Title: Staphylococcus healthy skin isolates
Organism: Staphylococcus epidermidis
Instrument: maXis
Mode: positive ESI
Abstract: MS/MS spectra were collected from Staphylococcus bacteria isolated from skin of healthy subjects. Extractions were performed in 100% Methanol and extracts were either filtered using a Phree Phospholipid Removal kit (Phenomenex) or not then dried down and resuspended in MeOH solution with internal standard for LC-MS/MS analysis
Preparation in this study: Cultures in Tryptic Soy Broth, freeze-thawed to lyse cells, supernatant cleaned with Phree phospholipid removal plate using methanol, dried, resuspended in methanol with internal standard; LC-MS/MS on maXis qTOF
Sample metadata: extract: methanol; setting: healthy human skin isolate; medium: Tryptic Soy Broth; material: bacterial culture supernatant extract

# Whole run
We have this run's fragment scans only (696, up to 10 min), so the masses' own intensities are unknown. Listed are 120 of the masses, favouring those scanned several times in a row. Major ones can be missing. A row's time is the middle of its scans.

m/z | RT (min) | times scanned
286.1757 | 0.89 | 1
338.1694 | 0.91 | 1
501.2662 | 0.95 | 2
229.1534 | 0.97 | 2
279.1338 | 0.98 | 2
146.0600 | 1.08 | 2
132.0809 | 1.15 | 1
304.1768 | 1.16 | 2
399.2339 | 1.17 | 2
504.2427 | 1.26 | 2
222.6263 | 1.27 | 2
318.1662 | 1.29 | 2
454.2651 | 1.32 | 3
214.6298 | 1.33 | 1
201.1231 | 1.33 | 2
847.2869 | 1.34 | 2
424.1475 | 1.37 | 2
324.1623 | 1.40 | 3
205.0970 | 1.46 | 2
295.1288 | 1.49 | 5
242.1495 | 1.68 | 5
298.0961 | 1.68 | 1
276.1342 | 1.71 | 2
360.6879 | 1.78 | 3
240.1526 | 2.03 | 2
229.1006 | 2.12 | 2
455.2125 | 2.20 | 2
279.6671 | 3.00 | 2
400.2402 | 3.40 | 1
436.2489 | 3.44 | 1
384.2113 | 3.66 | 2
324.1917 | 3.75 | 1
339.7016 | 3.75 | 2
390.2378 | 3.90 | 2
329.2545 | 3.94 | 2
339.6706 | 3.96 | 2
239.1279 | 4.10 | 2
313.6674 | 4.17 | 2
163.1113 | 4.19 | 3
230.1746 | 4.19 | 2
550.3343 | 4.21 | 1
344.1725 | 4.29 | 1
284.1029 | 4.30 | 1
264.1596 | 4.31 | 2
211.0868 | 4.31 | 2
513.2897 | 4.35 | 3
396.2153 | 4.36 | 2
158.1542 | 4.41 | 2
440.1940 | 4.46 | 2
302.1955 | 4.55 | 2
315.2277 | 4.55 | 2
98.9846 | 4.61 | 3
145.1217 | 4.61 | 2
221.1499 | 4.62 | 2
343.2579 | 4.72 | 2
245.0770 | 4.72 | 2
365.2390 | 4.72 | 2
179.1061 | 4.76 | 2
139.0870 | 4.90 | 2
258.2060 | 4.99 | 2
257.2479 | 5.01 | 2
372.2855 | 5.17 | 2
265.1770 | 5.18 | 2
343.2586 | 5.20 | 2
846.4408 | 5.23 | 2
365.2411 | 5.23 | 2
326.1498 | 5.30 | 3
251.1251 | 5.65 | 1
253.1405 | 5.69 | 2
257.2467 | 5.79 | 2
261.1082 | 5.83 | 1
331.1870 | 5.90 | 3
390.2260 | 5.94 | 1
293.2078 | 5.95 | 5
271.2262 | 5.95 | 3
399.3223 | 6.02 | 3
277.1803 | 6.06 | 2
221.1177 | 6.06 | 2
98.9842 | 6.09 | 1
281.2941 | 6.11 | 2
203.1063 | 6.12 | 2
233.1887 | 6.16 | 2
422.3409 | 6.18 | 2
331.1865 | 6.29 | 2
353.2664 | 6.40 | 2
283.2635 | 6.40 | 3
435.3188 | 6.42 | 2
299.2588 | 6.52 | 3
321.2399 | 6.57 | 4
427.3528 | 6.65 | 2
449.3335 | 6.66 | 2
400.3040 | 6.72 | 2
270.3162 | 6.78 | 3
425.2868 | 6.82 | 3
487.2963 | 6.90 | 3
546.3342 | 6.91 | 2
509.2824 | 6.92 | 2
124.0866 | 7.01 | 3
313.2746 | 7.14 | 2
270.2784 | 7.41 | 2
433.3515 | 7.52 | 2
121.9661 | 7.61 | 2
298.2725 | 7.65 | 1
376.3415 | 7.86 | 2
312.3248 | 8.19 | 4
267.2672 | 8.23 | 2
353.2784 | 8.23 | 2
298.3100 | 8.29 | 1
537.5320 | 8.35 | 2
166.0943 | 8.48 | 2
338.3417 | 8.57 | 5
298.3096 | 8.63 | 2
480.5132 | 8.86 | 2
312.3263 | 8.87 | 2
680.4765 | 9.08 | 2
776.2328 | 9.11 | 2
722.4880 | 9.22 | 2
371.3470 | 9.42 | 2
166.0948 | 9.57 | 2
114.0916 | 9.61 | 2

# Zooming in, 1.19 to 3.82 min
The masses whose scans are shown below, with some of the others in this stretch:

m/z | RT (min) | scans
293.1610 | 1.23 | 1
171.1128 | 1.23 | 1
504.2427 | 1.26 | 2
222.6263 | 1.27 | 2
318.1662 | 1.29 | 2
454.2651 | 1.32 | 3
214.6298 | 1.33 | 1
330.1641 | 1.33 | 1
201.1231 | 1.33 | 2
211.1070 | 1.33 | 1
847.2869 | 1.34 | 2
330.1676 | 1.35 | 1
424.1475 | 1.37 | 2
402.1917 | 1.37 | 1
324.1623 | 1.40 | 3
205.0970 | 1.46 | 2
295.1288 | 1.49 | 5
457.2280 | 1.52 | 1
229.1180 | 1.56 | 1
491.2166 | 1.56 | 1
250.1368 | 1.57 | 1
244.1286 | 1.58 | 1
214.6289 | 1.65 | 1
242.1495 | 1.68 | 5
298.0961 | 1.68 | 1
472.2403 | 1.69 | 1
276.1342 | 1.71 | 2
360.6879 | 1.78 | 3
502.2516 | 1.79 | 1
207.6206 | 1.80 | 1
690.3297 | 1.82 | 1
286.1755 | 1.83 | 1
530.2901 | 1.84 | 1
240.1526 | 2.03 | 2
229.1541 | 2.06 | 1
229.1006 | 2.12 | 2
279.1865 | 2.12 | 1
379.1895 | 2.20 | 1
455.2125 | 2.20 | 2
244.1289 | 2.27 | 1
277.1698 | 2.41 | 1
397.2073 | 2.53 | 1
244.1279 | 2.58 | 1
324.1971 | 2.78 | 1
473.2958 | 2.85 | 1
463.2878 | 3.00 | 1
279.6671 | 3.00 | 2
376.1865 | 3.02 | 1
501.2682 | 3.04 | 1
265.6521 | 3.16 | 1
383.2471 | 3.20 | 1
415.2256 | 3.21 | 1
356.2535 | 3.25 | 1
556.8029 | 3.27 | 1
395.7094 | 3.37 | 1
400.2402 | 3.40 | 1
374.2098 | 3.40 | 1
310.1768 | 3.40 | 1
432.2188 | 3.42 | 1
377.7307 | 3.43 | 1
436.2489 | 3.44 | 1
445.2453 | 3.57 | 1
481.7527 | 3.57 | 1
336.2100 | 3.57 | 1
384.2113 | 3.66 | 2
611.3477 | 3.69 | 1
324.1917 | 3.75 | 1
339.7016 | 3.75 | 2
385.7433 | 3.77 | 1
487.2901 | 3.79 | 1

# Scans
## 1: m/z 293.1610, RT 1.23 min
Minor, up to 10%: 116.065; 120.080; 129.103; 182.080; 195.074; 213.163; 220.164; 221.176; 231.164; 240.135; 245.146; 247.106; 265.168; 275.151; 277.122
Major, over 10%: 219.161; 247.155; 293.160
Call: Losses from the precursor: H2O to 275.151, CH2O2 to 247.155, C2H2O3 to 219.161. Ion formula probably C14H21N4O3+.

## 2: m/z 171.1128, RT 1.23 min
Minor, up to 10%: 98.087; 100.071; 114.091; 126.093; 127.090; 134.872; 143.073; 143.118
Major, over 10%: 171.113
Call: Losses from the precursor: CO to 143.118, CH3NO to 126.093. Likely formula C8H14N2O2 ([M+H]+, ion C8H15N2O2+).
Ranked candidates for C8H14N2O2 [M+H]+: 2-methyl-5-propan-2-yl-2,5-dihydropyrazine-3,6-diol, CC1N=C(O)C(C(C)C)N=C1O (0.31); N-[(2-oxoazepan-1-yl)methyl]formamide, O=CNCN1CCCCCC1=O (0.04); something else (0.65)

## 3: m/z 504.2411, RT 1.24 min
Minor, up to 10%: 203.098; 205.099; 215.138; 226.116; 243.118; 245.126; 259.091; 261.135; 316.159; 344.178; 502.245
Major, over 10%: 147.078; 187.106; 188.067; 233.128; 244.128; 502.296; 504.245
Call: Likely formula C24H33N5O7 ([M+H]+, ion C24H34N5O7+).
Ranked candidates for C24H33N5O7 [M+H]+: NC(=O)CCC(NC(=O)C1CCCN1C(=O)C(Cc1ccc(O)cc1)NC(=O)C1CCCN1)C(=O)O (in silico) (0.16); NC(=O)CCC(NC(=O)C1CCCN1C(=O)C1CCCN1C(=O)C(N)Cc1ccc(O)cc1)C(=O)O (in silico) (0.03); something else (0.81)

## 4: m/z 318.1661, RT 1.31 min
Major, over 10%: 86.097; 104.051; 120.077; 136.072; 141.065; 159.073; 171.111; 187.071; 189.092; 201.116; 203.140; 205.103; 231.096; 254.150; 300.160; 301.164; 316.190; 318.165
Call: Losses from the precursor: CH2O2 + H2O to 254.150. Ion formula probably C13H24N3O6+. A better scan would help confirm this.
Ranked candidates for C13H23N3O6 [M+H]+: Glu-Gly-Ile, CCC(C)C(NC(=O)CNC(=O)C(N)CCC(=O)O)C(=O)O (0.11); Glu-Gly-Leu, CC(C)CC(NC(=O)CNC(=O)C(N)CCC(=O)O)C(=O)O (0.03); something else (0.86)

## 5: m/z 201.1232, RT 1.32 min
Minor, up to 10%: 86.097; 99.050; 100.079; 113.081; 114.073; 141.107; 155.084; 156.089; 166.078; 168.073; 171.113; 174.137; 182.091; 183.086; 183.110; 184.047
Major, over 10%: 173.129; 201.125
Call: Losses from the precursor: CO to 173.129, CH2O to 171.113. Ion formula C9H17N2O3+; adduct and structure open. A better scan would help confirm this.

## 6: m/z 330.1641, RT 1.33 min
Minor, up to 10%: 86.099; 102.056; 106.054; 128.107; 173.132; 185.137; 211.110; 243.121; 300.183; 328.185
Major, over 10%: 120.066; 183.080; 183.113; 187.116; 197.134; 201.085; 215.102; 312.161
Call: Ion formula probably C14H24N3O6+. A better scan would help confirm this.

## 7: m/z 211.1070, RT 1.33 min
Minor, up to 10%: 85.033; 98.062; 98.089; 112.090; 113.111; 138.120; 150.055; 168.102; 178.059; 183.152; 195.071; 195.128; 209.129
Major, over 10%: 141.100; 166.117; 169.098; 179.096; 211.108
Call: Losses from the precursor: C2H2O to 169.098, HNCO to 168.102. Ion formula probably C10H15N2O3+. A better scan would help confirm this.

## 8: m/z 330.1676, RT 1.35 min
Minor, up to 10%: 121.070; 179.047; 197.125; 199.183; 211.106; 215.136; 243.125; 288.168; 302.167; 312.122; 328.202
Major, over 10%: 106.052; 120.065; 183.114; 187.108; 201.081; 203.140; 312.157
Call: Losses from the precursor: H2O to 312.157. Ion formula probably C14H24N3O6+. A better scan would help confirm this.

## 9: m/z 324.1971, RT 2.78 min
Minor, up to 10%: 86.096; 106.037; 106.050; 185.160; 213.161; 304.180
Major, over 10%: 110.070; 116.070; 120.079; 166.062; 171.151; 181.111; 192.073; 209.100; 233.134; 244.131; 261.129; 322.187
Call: Losses from the precursor: C3H9NO2 to 233.134. By mass alone: 171.151 C9H19N2O+, 116.070 C5H10NO2+, 86.096 C5H12N+. Formula: undetermined. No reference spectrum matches.

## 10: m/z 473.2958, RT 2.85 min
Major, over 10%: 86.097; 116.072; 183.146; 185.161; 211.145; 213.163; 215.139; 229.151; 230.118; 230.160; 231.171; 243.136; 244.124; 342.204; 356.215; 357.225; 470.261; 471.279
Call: Fragment formulas: 356.215 C17H30N3O5+, 230.118 C14H16NO2+, 215.139 C10H19N2O3+, 211.145 C11H19N2O2+, 116.072 C5H10NO2+, 86.097 C5H12N+. Ion formula probably C22H41N4O7+.

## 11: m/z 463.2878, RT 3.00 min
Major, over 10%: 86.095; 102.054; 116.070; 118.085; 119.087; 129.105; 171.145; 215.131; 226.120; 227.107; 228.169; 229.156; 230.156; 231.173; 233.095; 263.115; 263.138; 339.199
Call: Ion formula probably C22H40N4NaO5+. This ion alone may not settle the call.

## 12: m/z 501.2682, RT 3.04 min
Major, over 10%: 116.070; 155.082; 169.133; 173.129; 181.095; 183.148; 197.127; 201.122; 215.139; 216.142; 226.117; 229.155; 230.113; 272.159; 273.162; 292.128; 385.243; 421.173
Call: Likely formula C21H36N6O8 ([M+H]+, ion C21H37N6O8+). A better scan would help confirm this.

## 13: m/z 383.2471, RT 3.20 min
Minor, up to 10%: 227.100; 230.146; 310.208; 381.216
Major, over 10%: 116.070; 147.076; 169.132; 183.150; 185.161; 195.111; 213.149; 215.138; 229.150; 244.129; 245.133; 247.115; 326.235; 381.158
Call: By mass alone: 116.070 C5H10NO2+. Formula: undetermined. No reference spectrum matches.

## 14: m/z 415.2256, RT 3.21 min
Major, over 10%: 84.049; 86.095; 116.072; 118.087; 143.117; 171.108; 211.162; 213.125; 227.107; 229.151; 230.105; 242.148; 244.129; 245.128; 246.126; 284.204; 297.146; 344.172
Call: By mass alone: 118.087 C5H12NO2+, 86.095 C5H12N+. Formula: undetermined. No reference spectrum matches.

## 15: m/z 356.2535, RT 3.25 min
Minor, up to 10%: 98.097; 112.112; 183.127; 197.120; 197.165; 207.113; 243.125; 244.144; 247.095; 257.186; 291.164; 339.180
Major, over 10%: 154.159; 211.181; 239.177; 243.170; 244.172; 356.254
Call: Likely formula C18H33N3O4 ([M+H]+, ion C18H34N3O4+). Class: Carboxylic acids and derivatives. A better scan would help confirm this.

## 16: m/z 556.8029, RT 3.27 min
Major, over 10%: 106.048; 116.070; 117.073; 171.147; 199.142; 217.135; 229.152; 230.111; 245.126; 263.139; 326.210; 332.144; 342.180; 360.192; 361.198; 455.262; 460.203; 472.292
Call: By mass alone: 116.070 C5H10NO2+, 106.048 C3H8NO3+. Formula: undetermined. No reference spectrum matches.

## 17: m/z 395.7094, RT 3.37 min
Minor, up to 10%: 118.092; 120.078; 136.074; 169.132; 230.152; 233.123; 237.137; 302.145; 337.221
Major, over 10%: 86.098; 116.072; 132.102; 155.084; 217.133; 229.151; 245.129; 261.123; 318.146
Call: By mass alone: 116.072 C5H10NO2+, 86.098 C5H12N+. Formula: undetermined. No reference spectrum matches.

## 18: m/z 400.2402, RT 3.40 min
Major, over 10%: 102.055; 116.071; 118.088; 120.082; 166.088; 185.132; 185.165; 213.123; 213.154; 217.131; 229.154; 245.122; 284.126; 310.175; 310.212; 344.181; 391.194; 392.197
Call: Losses from the precursor: C4H8 to 344.181. By mass alone: 118.088 C5H12NO2+, 116.071 C5H10NO2+, 102.055 C4H8NO2+. Formula: undetermined. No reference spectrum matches.

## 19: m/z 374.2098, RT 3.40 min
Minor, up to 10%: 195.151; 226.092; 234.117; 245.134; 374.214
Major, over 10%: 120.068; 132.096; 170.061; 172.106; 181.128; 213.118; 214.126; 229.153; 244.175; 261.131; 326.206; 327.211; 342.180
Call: Losses from the precursor: CH4S to 326.206. Ranked ion formulas (unconfirmed): C17H32N3O4S+, score 0.12. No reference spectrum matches.

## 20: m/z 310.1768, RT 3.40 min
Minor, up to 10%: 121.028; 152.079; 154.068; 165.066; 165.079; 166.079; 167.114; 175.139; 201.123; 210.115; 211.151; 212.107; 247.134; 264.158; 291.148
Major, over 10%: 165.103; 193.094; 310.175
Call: Likely formula C15H23N3O4 ([M+H]+, ion C15H24N3O4+). Class: Carboxylic acids and derivatives. A better scan would help confirm this.

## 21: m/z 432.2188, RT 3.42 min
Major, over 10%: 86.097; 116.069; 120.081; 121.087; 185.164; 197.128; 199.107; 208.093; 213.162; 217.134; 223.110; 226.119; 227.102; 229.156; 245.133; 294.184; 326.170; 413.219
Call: By mass alone: 116.069 C5H10NO2+, 86.097 C5H12N+. Formula: undetermined. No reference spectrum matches.

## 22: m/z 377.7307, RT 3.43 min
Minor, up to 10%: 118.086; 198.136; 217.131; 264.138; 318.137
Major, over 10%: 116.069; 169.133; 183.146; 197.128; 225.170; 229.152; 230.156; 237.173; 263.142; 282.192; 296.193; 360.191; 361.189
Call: By mass alone: 118.086 C5H12NO2+, 116.069 C5H10NO2+. Formula: undetermined. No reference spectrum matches.

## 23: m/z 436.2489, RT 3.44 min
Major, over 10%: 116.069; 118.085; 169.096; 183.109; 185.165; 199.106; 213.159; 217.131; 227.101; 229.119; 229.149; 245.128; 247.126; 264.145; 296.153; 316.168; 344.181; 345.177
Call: By mass alone: 118.085 C5H12NO2+, 116.069 C5H10NO2+. Formula: undetermined. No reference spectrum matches.

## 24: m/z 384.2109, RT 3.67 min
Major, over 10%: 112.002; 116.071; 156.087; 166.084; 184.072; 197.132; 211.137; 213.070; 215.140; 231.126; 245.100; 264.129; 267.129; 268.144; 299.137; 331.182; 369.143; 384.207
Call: By mass alone: 116.071 C5H10NO2+, 112.002 C4H2NO3+. Formula: undetermined. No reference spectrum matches.

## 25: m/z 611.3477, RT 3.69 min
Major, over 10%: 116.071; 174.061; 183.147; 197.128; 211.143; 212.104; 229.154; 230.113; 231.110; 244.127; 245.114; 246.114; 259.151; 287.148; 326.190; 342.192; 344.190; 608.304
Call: By mass alone: 116.071 C5H10NO2+. Formula: undetermined. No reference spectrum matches.

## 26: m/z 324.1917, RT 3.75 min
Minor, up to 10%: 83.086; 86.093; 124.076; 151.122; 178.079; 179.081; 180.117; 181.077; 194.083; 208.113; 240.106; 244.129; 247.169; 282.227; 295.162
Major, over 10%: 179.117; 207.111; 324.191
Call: Likely formula C16H25N3O4 ([M+H]+, ion C16H26N3O4+). Class: Carboxylic acids and derivatives. A better scan would help confirm this.

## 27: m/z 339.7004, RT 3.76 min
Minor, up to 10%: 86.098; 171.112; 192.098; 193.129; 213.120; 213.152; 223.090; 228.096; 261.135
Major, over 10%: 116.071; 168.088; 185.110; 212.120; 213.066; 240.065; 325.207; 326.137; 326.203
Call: By mass alone: 116.071 C5H10NO2+, 86.098 C5H12N+. Formula: undetermined. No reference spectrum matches.

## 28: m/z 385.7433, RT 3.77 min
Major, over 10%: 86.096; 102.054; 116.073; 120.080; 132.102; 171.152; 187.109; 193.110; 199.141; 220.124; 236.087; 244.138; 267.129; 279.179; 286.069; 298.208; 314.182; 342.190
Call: By mass alone: 102.054 C4H8NO2+, 86.096 C5H12N+. Formula: undetermined. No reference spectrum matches.

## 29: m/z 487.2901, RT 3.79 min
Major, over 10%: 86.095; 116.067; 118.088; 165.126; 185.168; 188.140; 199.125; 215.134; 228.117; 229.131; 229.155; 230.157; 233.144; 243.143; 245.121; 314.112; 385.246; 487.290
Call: Likely formula C26H38N4O5 ([M+H]+, ion C26H39N4O5+). A better scan would help confirm this.

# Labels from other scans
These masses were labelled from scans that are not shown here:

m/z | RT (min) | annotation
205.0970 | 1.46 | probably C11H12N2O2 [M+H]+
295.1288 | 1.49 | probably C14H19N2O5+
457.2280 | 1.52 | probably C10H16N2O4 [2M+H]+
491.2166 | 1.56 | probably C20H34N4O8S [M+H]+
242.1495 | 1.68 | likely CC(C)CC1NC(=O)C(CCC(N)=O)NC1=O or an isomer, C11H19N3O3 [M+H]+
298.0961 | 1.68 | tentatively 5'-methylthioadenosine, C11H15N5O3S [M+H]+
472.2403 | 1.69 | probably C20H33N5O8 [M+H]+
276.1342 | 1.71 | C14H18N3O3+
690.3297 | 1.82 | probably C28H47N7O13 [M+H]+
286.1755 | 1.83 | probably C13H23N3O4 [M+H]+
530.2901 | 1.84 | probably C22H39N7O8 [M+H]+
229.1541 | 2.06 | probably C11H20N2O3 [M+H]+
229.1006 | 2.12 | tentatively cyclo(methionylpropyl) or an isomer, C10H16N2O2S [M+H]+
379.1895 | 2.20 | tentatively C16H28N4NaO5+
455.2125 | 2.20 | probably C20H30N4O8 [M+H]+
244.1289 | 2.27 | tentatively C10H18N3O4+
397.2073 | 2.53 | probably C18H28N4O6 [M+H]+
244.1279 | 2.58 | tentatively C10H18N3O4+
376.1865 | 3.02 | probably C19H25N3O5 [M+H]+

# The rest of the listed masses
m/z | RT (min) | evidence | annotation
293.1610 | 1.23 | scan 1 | tentatively C14H21N4O3+
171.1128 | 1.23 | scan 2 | probably C8H14N2O2 [M+H]+
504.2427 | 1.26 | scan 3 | probably C24H33N5O7 [M+H]+
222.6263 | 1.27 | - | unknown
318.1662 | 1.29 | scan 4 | tentatively C13H24N3O6+
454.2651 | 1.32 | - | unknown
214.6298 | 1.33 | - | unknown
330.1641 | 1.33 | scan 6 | tentatively C14H24N3O6+
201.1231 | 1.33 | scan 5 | probably C9H17N2O3+
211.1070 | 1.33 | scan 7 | tentatively C10H15N2O3+
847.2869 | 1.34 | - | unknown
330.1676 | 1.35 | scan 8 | tentatively C14H24N3O6+
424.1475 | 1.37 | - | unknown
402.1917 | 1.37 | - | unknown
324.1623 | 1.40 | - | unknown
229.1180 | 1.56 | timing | probably [M+H]+ of the molecule that gives 457.2280 (C10H16N2O4)
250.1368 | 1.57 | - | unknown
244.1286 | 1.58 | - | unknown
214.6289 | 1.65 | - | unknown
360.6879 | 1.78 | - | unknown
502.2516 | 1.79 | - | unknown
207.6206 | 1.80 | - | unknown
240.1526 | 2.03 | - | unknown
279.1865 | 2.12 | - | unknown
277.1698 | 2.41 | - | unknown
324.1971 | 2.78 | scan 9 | unknown
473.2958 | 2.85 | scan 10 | tentatively C22H41N4O7+
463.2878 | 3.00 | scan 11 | tentatively C22H40N4NaO5+
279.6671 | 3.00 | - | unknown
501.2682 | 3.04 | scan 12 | probably C21H36N6O8 [M+H]+
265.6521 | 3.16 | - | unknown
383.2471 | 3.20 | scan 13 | unknown
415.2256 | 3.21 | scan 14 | unknown
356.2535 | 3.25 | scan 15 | probably C18H33N3O4 [M+H]+
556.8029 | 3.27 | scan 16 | unknown
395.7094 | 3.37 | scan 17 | unknown
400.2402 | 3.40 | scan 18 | unknown
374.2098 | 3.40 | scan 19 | unknown
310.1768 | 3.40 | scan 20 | probably C15H23N3O4 [M+H]+
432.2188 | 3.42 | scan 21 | unknown
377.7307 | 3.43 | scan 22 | unknown
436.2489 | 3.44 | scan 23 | unknown
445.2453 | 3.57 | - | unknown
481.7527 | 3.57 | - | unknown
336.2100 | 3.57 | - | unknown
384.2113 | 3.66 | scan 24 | unknown
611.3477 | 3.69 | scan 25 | unknown
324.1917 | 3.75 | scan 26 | probably C16H25N3O4 [M+H]+
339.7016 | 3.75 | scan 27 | unknown
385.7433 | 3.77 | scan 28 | unknown
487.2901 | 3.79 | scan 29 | probably C26H38N4O5 [M+H]+

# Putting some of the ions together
- At 1.52 min, 2 masses probably come from one molecule, C10H16N2O4: 457.2280 [2M+H]+ and 229.1180 [M+H]+.